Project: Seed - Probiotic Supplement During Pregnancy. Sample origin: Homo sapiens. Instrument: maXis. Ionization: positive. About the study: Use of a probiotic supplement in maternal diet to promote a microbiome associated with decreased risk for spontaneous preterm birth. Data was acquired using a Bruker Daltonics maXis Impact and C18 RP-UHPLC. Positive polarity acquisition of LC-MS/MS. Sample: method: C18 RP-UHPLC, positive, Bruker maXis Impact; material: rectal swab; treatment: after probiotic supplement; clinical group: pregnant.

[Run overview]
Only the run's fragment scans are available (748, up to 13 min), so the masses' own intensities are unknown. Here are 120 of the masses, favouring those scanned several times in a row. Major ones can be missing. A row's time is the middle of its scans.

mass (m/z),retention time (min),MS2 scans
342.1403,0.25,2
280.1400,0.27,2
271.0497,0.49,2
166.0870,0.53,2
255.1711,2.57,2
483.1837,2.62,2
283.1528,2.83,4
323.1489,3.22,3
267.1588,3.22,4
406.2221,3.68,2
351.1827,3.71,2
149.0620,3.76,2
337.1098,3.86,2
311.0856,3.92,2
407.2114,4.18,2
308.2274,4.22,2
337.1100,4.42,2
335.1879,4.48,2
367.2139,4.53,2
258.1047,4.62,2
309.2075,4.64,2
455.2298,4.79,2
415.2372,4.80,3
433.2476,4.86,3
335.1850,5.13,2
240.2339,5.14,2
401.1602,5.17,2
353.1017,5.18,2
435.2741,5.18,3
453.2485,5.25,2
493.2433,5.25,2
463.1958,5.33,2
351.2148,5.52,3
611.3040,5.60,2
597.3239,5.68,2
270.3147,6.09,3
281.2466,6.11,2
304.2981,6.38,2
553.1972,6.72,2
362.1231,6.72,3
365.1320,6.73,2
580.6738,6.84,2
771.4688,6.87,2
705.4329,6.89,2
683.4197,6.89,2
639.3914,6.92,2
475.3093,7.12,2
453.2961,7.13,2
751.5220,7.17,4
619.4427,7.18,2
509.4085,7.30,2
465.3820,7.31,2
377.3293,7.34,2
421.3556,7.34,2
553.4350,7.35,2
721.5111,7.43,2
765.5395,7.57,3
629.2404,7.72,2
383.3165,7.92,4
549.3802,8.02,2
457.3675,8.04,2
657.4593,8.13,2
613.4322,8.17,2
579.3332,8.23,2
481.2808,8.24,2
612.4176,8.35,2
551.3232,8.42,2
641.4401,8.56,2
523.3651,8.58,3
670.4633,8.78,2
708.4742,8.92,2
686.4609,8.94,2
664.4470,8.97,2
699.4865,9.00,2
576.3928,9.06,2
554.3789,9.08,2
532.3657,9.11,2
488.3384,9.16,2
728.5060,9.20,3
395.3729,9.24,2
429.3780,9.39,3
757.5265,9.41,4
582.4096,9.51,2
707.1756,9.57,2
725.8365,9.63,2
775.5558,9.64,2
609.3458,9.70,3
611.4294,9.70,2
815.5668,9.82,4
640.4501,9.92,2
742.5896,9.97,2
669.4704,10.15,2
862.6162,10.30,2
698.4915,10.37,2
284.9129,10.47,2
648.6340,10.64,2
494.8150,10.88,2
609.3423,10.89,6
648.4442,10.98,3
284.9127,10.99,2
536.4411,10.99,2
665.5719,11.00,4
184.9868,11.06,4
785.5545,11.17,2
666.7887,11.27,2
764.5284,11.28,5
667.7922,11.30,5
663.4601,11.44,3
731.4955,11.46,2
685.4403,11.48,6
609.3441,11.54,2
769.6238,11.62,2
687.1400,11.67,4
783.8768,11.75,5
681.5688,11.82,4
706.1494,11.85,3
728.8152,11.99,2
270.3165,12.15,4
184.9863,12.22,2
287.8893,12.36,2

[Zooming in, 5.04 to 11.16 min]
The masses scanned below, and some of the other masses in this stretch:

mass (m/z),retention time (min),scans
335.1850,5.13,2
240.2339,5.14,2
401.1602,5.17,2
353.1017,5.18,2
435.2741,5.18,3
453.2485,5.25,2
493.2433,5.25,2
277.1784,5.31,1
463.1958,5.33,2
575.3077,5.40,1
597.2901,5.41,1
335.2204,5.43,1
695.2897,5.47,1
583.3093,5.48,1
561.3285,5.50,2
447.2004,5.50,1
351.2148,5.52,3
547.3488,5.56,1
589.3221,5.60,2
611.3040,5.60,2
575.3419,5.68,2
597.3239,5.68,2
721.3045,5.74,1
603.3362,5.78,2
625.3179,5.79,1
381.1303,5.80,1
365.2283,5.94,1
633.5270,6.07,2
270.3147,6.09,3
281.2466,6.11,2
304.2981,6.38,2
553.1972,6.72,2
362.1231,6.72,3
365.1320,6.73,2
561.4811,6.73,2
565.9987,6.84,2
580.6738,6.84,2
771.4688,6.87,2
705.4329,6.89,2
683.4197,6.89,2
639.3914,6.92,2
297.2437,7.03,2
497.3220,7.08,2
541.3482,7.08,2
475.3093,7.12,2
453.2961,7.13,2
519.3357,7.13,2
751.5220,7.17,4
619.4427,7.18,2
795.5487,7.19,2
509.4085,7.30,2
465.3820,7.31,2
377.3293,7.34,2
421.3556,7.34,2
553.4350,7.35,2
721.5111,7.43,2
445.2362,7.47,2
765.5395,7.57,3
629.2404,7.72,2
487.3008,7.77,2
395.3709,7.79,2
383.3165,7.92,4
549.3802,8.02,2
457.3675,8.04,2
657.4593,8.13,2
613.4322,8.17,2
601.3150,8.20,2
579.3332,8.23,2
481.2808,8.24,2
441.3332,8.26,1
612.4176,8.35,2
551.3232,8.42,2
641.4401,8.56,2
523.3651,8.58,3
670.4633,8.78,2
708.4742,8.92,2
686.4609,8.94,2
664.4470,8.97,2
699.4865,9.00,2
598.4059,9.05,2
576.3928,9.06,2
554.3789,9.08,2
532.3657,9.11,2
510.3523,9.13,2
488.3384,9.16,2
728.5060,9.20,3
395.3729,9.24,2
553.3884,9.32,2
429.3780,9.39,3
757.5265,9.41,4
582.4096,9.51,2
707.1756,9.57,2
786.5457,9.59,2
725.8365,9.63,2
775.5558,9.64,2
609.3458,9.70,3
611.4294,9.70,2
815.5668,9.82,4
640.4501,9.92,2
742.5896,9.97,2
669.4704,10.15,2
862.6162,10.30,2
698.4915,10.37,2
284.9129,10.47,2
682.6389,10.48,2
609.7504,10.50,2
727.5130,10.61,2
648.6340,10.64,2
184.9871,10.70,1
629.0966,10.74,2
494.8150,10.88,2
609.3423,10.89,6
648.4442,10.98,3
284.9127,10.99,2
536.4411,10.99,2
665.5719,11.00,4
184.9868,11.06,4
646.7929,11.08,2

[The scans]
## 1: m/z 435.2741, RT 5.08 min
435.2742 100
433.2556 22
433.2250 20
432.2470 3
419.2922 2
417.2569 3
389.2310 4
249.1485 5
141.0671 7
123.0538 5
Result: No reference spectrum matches. No formula scored well. Precursor loses C2H6O to 389.2310.

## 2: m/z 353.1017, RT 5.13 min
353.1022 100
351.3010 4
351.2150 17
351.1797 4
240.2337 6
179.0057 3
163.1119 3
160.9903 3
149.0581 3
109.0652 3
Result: Best ion formula, uncertain: C18H18NaO6+. This scan alone may not settle the call.

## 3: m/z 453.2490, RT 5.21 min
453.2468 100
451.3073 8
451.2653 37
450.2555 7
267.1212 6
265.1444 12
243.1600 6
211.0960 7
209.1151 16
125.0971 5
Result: Best ion formula, uncertain: C23H34N4NaO4+. Another ion of the same compound would help confirm this. Confidence 0.69.
Peak formulas, by exact mass:
- 125.0971 C8H13O+
- 267.1212 C13H16N4NaO+
- 453.2468 precursor

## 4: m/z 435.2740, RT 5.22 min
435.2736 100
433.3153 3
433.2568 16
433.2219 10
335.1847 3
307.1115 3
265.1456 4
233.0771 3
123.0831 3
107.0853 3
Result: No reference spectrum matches. No formula scored well.

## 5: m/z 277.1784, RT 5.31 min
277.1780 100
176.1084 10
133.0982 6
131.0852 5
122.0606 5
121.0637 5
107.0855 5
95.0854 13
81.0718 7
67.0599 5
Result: Best ion formula, uncertain: C15H26NaO3+. This scan alone may not settle the call. Confidence 0.72.
Peak formulas, by exact mass:
- 81.0718 C6H9+
- 95.0854 C7H11+
- 107.0855 C8H11+
- 277.1780 precursor
Possible structures for C15H26O3 [M+Na]+ (probability):
- 15-hydroxyculmorin, CC1(CO)CCCC2(C)C3C(O)CC2(C)C(O)C31 (7%)
- 5-hydroxyculmorin, CC1(C)C(O)CCC2(C)C3C(O)CC2(C)C(O)C31 (3%)
- something else (90%)

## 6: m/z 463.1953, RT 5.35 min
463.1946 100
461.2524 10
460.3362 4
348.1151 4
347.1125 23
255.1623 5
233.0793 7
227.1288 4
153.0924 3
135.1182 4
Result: C22H32NaO9+; most likely C22H32O9 as [M+Na]+. No structure assigned. This scan alone may not settle the call. Confidence 0.82.
Peak formulas, by exact mass:
- 135.1182 C10H15+
- 153.0924 C9H13O2+
- 227.1288 C12H19O4+
- 255.1623 C14H23O4+
- 347.1125 C16H20NaO7+
- 463.1946 precursor

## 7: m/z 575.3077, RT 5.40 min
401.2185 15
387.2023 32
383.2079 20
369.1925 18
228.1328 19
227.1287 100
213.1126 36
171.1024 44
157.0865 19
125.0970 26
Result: Best ion formula, uncertain: C28H47O12+.
Peak formulas, by exact mass:
- 125.0970 C8H13O+
- 157.0865 C8H13O3+
- 171.1024 C9H15O3+
- 213.1126 C11H17O4+
- 227.1287 C12H19O4+
- 369.1925 C19H29O7+
- 383.2079 C20H31O7+
- 387.2023 C19H31O8+
- 401.2185 C20H33O8+

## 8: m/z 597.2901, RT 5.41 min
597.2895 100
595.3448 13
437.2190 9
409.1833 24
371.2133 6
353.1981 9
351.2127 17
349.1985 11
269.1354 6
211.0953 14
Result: Best ion formula, uncertain: C28H46NaO12+.
Peak formulas, by exact mass:
- 351.2127 C18H32NaO5+
- 597.2895 precursor

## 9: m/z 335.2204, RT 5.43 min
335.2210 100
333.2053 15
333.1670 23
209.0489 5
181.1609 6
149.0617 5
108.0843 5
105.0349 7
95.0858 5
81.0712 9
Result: Best ion formula, uncertain: C18H32NaO4+. This scan alone may not settle the call.

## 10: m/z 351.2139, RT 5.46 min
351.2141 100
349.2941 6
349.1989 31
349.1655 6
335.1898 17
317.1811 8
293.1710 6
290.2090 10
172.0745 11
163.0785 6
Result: Best ion formula, uncertain: C18H32NaO5+. This spectrum alone may not be enough to confirm it.

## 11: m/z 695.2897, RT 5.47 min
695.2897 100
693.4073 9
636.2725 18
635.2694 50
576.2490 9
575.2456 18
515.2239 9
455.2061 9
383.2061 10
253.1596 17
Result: Best ion formula, uncertain: C32H48NaO15+. Confidence 0.58.
Peak formulas, by exact mass:
- 515.2239 C26H36NaO9+
- 635.2694 C30H44NaO13+ (loss of C2H4O2)
- 695.2897 precursor

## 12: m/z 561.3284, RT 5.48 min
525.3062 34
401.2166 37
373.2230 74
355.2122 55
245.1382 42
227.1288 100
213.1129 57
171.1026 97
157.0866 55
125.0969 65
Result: Best ion formula, uncertain: C28H49O11+.
Peak formulas, by exact mass:
- 125.0969 C8H13O+
- 157.0866 C8H13O3+
- 171.1026 C9H15O3+
- 213.1129 C11H17O4+
- 227.1288 C12H19O4+
- 245.1382 C12H21O5+
- 355.2122 C19H31O6+
- 373.2230 C19H33O7+
- 401.2166 C20H33O8+
- 525.3062 C28H45O9+ (loss of 2 H2O)

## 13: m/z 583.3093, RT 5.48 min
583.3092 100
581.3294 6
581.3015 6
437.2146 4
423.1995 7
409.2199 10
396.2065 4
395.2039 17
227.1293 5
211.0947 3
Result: Best ion formula, uncertain: C28H48NaO11+.
Peak formulas, by exact mass:
- 227.1293 C12H19O4+
- 423.1995 C20H32NaO8+
- 437.2146 C21H34NaO8+
- 583.3092 precursor

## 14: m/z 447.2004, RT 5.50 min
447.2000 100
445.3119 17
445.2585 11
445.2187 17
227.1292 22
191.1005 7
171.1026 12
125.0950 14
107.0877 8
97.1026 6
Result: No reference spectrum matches. No formula scored well. Low-mass fragments fit 97.1026 C7H13+.

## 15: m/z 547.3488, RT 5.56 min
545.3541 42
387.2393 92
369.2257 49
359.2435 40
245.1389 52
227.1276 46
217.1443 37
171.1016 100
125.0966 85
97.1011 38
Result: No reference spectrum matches. Tentative formulas, best first: C29H47N4O6+ 0.17; C27H52N2O7P+ 0.11. Low-mass fragments fit 97.1011 C7H13+.

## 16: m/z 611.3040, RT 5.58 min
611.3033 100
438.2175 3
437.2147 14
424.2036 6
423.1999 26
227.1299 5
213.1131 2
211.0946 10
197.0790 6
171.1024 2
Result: Best ion formula, uncertain: C29H48NaO12+.
Peak formulas, by exact mass:
- 171.1024 C9H15O3+
- 213.1131 C11H17O4+
- 227.1299 C12H19O4+
- 611.3033 precursor

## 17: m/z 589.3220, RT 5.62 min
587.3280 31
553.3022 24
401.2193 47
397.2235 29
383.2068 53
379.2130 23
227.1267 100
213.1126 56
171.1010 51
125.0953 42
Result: Best ion formula, uncertain: C29H49O12+.
Peak formulas, by exact mass:
- 125.0953 C8H13O+
- 171.1010 C9H15O3+
- 213.1126 C11H17O4+
- 227.1267 C12H19O4+
- 379.2130 C21H31O6+
- 383.2068 C20H31O7+
- 397.2235 C21H33O7+
- 401.2193 C20H33O8+
- 553.3022 C29H45O10+ (loss of 2 H2O)

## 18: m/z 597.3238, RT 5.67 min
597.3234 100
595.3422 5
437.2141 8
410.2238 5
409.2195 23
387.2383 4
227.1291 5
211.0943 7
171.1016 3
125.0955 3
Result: Best ion formula, uncertain: C29H50NaO11+.
Peak formulas, by exact mass:
- 171.1016 C9H15O3+
- 227.1291 C12H19O4+
- 437.2141 C21H34NaO8+
- 597.3234 precursor

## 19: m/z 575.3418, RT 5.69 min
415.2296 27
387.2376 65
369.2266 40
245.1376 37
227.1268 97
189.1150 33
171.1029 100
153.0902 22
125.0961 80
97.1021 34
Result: Best ion formula, uncertain: C29H51O11+.
Peak formulas, by exact mass:
- 97.1021 C7H13+
- 125.0961 C8H13O+
- 153.0902 C9H13O2+
- 171.1029 C9H15O3+
- 227.1268 C12H19O4+
- 245.1376 C12H21O5+
- 369.2266 C20H33O6+
- 387.2376 C20H35O7+
- 415.2296 C21H35O8+

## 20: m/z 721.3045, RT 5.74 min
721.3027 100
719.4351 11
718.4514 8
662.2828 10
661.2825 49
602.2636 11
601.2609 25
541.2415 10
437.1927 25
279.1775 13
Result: Best ion formula, uncertain: C34H50NaO15+. Confidence 0.61.
Peak formulas, by exact mass:
- 437.1927 C24H30NaO6+
- 541.2415 C28H38NaO9+
- 661.2825 C32H46NaO13+ (loss of C2H4O2)
- 721.3027 precursor

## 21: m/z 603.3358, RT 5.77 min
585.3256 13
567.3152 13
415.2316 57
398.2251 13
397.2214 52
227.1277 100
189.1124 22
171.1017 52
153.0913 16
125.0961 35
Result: Best ion formula, uncertain: C30H51O12+.
Peak formulas, by exact mass:
- 125.0961 C8H13O+
- 153.0913 C9H13O2+
- 171.1017 C9H15O3+
- 189.1124 C9H17O4+
- 227.1277 C12H19O4+
- 397.2214 C21H33O7+
- 415.2316 C21H35O8+
- 567.3152 C30H47O10+ (loss of 2 H2O)
- 585.3256 C30H49O11+ (loss of H2O)

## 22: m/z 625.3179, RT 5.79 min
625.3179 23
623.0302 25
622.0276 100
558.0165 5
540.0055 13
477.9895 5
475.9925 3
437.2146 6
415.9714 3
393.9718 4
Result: Best ion formula, uncertain: C30H50NaO12+. Another ion of the same compound would help confirm this. Much of the strong signal is not assigned to this ion.

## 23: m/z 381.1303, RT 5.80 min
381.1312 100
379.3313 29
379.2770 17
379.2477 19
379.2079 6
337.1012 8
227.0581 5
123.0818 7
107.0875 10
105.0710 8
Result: Best ion formula, uncertain: C20H22NaO6+. This scan alone may not settle the call.

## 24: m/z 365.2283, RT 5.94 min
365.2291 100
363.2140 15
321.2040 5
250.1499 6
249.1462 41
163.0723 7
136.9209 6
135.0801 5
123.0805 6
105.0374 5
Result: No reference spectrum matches. Tentative formulas, best first: C16H33N2O7+ 0.19.

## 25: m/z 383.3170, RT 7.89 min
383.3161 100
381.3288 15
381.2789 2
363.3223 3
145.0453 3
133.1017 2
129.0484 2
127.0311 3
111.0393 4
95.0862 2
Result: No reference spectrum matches. No formula scored well. Low-mass fragments fit 95.0862 C7H11+.

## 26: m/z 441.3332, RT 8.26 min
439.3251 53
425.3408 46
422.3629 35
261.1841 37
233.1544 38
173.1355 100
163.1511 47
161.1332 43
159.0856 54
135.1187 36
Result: Best ion formula, uncertain: C29H45O3+. This spectrum alone may not be enough to confirm it. Confidence 0.53.
Peak formulas, by exact mass:
- 135.1187 C10H15+
- 161.1332 C12H17+
- 233.1544 C15H21O2+
- 261.1841 C17H25O2+

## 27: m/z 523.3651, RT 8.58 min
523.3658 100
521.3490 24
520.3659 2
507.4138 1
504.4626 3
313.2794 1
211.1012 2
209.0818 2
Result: Best ion formula, uncertain: C28H52NaO7+. This scan alone may not settle the call.

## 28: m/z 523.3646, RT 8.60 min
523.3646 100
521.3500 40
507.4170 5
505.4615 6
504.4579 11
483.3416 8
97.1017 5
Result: Best ion formula, uncertain: C28H52NaO7+. This scan alone may not settle the call.

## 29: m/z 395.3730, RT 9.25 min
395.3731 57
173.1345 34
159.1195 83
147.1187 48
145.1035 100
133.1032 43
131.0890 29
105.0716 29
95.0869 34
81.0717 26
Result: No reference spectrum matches. No formula scored well. Low-mass fragments fit 95.0869 C7H11+, 81.0717 C6H9+.

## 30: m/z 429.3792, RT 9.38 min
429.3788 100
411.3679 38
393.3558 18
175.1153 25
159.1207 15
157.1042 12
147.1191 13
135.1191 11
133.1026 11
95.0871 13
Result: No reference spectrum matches. No formula scored well. Precursor loses H2O to 411.3679, 2 H2O to 393.3558. Low-mass fragments fit 95.0871 C7H11+.

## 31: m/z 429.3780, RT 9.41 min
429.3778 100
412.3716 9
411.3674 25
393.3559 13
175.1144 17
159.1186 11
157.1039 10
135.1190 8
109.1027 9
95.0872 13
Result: [M+H]+ of C29H48O2; a weak lead is CCC(CCC(C)C1CCC2C3C(=O)C=C4CC(O)CCC4(C)C3CCC12C)C(C)C or something close to it.

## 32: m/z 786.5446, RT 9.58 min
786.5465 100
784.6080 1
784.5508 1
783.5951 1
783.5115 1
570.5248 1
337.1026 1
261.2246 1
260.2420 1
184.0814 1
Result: Best ion formula, uncertain: C44H78NNaO7P+. Another ion of the same compound would help confirm this.

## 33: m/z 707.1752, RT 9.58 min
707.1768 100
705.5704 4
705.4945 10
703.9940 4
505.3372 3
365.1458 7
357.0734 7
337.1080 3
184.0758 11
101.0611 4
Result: Likely siloxane background ion. This scan alone may not settle the call. Confidence 0.91.

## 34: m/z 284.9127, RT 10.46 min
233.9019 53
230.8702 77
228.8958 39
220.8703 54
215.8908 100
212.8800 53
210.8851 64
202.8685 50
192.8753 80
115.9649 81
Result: Likely inorganic or metal-containing ion. Confidence 0.80.

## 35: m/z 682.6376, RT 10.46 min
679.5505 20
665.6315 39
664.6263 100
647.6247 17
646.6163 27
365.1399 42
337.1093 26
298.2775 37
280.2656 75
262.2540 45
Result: C42H84NO5+; most likely C42H83NO5 as [M+H]+. No structure assigned. Confidence 0.99.
Peak formulas, by exact mass:
- 262.2540 C18H32N+
- 280.2656 C18H34NO+
- 298.2775 C18H36NO2+
- 646.6163 C42H80NO3+ (loss of 2 H2O)
- 664.6263 C42H82NO4+ (loss of H2O)

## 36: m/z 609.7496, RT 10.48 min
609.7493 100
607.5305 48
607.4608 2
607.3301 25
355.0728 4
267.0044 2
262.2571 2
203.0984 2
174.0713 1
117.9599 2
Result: Likely siloxane background ion. This scan alone may not settle the call. Confidence 0.93.

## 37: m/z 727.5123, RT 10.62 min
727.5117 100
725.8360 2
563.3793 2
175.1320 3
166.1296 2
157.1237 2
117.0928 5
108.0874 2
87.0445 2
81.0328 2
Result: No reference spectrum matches. No formula scored well. Low-mass fragments fit 117.0928 C6H13O2+, 87.0445 C4H7O2+.

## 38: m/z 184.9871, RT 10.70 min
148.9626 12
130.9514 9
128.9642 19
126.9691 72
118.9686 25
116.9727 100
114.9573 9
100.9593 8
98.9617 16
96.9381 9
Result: Likely inorganic or metal-containing ion. Confidence 0.80.

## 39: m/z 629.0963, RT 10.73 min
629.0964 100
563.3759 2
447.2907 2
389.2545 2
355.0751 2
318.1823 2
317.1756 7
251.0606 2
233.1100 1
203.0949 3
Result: Likely siloxane background ion. This scan alone may not settle the call. Confidence 0.93.

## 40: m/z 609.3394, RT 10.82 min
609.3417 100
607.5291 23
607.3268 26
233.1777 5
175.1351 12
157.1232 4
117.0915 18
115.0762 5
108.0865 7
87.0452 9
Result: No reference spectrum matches. No formula scored well. Low-mass fragments fit 87.0452 C4H7O2+.

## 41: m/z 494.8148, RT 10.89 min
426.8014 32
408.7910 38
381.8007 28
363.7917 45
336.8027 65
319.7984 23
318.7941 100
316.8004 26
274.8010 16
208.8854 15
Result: Likely inorganic or metal-containing ion. Confidence 0.80.

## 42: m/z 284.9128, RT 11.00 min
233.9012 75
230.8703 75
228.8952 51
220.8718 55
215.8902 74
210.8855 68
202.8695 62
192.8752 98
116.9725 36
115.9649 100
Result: Likely inorganic or metal-containing ion. Confidence 0.80.

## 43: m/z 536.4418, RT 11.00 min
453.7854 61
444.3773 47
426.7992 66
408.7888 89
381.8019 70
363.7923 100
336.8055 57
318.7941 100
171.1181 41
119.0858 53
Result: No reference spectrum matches. No formula scored well.

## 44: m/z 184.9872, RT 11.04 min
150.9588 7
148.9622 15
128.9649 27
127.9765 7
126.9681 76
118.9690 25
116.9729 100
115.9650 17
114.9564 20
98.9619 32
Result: Likely inorganic or metal-containing ion. Confidence 0.80.

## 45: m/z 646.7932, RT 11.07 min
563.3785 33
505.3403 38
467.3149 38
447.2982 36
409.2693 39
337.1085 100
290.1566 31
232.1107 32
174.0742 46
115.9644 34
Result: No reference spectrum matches. No formula scored well.

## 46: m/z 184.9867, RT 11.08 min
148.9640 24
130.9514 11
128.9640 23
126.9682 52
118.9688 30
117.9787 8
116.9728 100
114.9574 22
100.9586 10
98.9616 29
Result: Likely inorganic or metal-containing ion. Confidence 0.80.

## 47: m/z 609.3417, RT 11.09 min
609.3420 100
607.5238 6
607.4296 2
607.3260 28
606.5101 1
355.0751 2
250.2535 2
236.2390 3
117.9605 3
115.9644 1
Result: Best ion formula, uncertain: C34H50NaO8+. This scan alone may not settle the call.

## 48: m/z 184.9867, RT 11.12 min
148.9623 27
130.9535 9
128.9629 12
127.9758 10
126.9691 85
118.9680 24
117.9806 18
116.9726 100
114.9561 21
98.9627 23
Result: Likely inorganic or metal-containing ion. Confidence 0.80.

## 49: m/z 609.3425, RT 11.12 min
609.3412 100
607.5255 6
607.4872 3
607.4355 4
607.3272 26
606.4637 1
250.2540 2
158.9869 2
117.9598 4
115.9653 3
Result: Best ion formula, uncertain: C34H50NaO8+. This scan alone may not settle the call.

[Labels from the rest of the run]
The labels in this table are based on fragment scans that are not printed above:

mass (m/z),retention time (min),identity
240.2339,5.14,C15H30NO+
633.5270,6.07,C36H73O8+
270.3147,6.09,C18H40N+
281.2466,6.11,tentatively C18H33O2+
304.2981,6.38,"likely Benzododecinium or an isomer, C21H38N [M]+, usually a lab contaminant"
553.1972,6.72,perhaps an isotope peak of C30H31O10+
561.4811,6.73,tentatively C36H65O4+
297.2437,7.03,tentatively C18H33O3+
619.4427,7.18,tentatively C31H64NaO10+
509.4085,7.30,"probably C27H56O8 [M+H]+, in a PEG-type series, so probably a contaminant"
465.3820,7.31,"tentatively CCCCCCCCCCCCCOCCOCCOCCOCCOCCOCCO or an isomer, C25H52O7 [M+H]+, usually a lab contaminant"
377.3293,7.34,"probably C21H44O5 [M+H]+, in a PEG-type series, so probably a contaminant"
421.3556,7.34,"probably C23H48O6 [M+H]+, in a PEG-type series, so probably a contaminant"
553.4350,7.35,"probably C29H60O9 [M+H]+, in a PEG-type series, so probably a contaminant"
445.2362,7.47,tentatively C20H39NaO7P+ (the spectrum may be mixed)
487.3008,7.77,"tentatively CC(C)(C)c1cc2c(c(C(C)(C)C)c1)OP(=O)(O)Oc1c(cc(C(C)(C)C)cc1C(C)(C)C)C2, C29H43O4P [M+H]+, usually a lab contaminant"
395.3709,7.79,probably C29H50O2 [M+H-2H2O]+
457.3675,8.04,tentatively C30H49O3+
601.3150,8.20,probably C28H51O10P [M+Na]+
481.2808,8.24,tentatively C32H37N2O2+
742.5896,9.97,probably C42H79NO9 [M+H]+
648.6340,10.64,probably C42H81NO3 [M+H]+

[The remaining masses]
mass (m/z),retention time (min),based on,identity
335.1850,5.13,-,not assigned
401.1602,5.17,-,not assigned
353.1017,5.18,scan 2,tentatively C18H18NaO6+
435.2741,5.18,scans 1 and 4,not assigned
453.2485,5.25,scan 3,tentatively C23H34N4NaO4+
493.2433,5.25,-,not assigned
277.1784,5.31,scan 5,tentatively C15H26NaO3+
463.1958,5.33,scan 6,probably C22H32O9 [M+Na]+
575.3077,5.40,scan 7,tentatively C28H47O12+
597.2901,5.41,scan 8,tentatively C28H46NaO12+
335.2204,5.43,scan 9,tentatively C18H32NaO4+
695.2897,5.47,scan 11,tentatively C32H48NaO15+
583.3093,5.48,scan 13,tentatively C28H48NaO11+
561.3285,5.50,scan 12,tentatively C28H49O11+
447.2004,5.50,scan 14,not assigned
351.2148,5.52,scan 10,tentatively C18H32NaO5+
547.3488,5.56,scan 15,not assigned
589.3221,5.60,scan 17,tentatively C29H49O12+
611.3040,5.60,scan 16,tentatively C29H48NaO12+
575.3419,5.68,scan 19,tentatively C29H51O11+
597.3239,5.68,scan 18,tentatively C29H50NaO11+
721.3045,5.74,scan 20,tentatively C34H50NaO15+
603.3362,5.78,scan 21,tentatively C30H51O12+
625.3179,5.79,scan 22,tentatively C30H50NaO12+ (the spectrum may be mixed)
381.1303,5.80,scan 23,tentatively C20H22NaO6+
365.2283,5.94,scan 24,not assigned
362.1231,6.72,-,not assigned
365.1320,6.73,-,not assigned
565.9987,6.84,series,"probably an ethoxylated polymer, in a series 44.026 Da apart in neutral mass"
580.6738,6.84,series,"probably an ethoxylated polymer, in a series 44.026 Da apart in neutral mass"
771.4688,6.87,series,"probably an ethoxylated polymer, in a series 44.026 Da apart in neutral mass"
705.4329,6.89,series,"probably an ethoxylated polymer, in a series 44.026 Da apart in neutral mass"
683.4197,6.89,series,"probably an ethoxylated polymer, in a series 44.026 Da apart in neutral mass"
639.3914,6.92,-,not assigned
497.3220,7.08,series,"probably an ethoxylated polymer, in a series 44.026 Da apart in neutral mass"
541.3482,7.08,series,"probably an ethoxylated polymer, in a series 44.026 Da apart in neutral mass"
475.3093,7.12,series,"probably an ethoxylated polymer, in a series 44.026 Da apart in neutral mass"
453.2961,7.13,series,"probably an ethoxylated polymer, in a series 44.026 Da apart in neutral mass"
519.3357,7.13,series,"probably an ethoxylated polymer, in a series 44.026 Da apart in neutral mass"
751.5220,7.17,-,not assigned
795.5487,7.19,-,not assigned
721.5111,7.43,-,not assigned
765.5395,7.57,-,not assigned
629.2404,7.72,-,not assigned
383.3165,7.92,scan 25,not assigned
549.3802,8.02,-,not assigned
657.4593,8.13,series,"probably an ethoxylated polymer, in a series 44.026 Da apart in neutral mass"
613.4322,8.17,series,"probably an ethoxylated polymer, in a series 44.026 Da apart in neutral mass"
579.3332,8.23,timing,probably [M+H]+ of the molecule that gives 601.3150 (C28H51O10P)
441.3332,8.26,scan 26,tentatively C29H45O3+
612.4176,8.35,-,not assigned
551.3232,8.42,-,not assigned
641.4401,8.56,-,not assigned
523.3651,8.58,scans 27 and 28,tentatively C28H52NaO7+
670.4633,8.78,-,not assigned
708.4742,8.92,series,"probably an ethoxylated polymer, in a series 44.026 Da apart in neutral mass"
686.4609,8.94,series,"probably an ethoxylated polymer, in a series 44.026 Da apart in neutral mass"
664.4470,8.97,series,"probably an ethoxylated polymer, in a series 44.026 Da apart in neutral mass"
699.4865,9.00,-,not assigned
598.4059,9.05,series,"probably an ethoxylated polymer, in a series 44.026 Da apart in neutral mass"
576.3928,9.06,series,"probably an ethoxylated polymer, in a series 44.026 Da apart in neutral mass"
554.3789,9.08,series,"probably an ethoxylated polymer, in a series 44.026 Da apart in neutral mass"
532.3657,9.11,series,"probably an ethoxylated polymer, in a series 44.026 Da apart in neutral mass"
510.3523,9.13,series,"probably an ethoxylated polymer, in a series 44.026 Da apart in neutral mass"
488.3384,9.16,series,"probably an ethoxylated polymer, in a series 44.026 Da apart in neutral mass"
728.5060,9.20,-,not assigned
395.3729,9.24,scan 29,not assigned
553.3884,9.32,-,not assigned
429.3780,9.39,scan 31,"tentatively CCC(CCC(C)C1CCC2C3C(=O)C=C4CC(O)CCC4(C)C3CCC12C)C(C)C or an isomer, C29H48O2 [M+H]+"
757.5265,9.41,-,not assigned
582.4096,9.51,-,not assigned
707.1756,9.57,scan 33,probably a siloxane background ion
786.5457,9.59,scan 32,tentatively C44H78NNaO7P+
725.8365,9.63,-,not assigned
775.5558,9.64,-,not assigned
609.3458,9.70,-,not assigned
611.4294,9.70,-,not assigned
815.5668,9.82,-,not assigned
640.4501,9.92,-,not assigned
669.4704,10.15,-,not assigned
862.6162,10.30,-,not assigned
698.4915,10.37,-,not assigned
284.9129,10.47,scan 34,probably an inorganic or metal-containing ion
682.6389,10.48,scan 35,probably C42H83NO5 [M+H]+
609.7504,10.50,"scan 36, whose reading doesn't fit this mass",not assigned
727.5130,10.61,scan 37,not assigned
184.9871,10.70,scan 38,probably an inorganic or metal-containing ion
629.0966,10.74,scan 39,probably a siloxane background ion
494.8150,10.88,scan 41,probably an inorganic or metal-containing ion
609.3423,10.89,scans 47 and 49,tentatively C34H50NaO8+
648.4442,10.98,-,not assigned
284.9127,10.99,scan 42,probably an inorganic or metal-containing ion
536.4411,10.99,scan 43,not assigned
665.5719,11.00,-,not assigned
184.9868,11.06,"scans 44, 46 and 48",probably an inorganic or metal-containing ion
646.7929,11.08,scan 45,not assigned

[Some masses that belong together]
- At 8.20 min, 2 masses probably come from one molecule, C28H51O10P: 601.3150 [M+Na]+ and 579.3332 [M+H]+.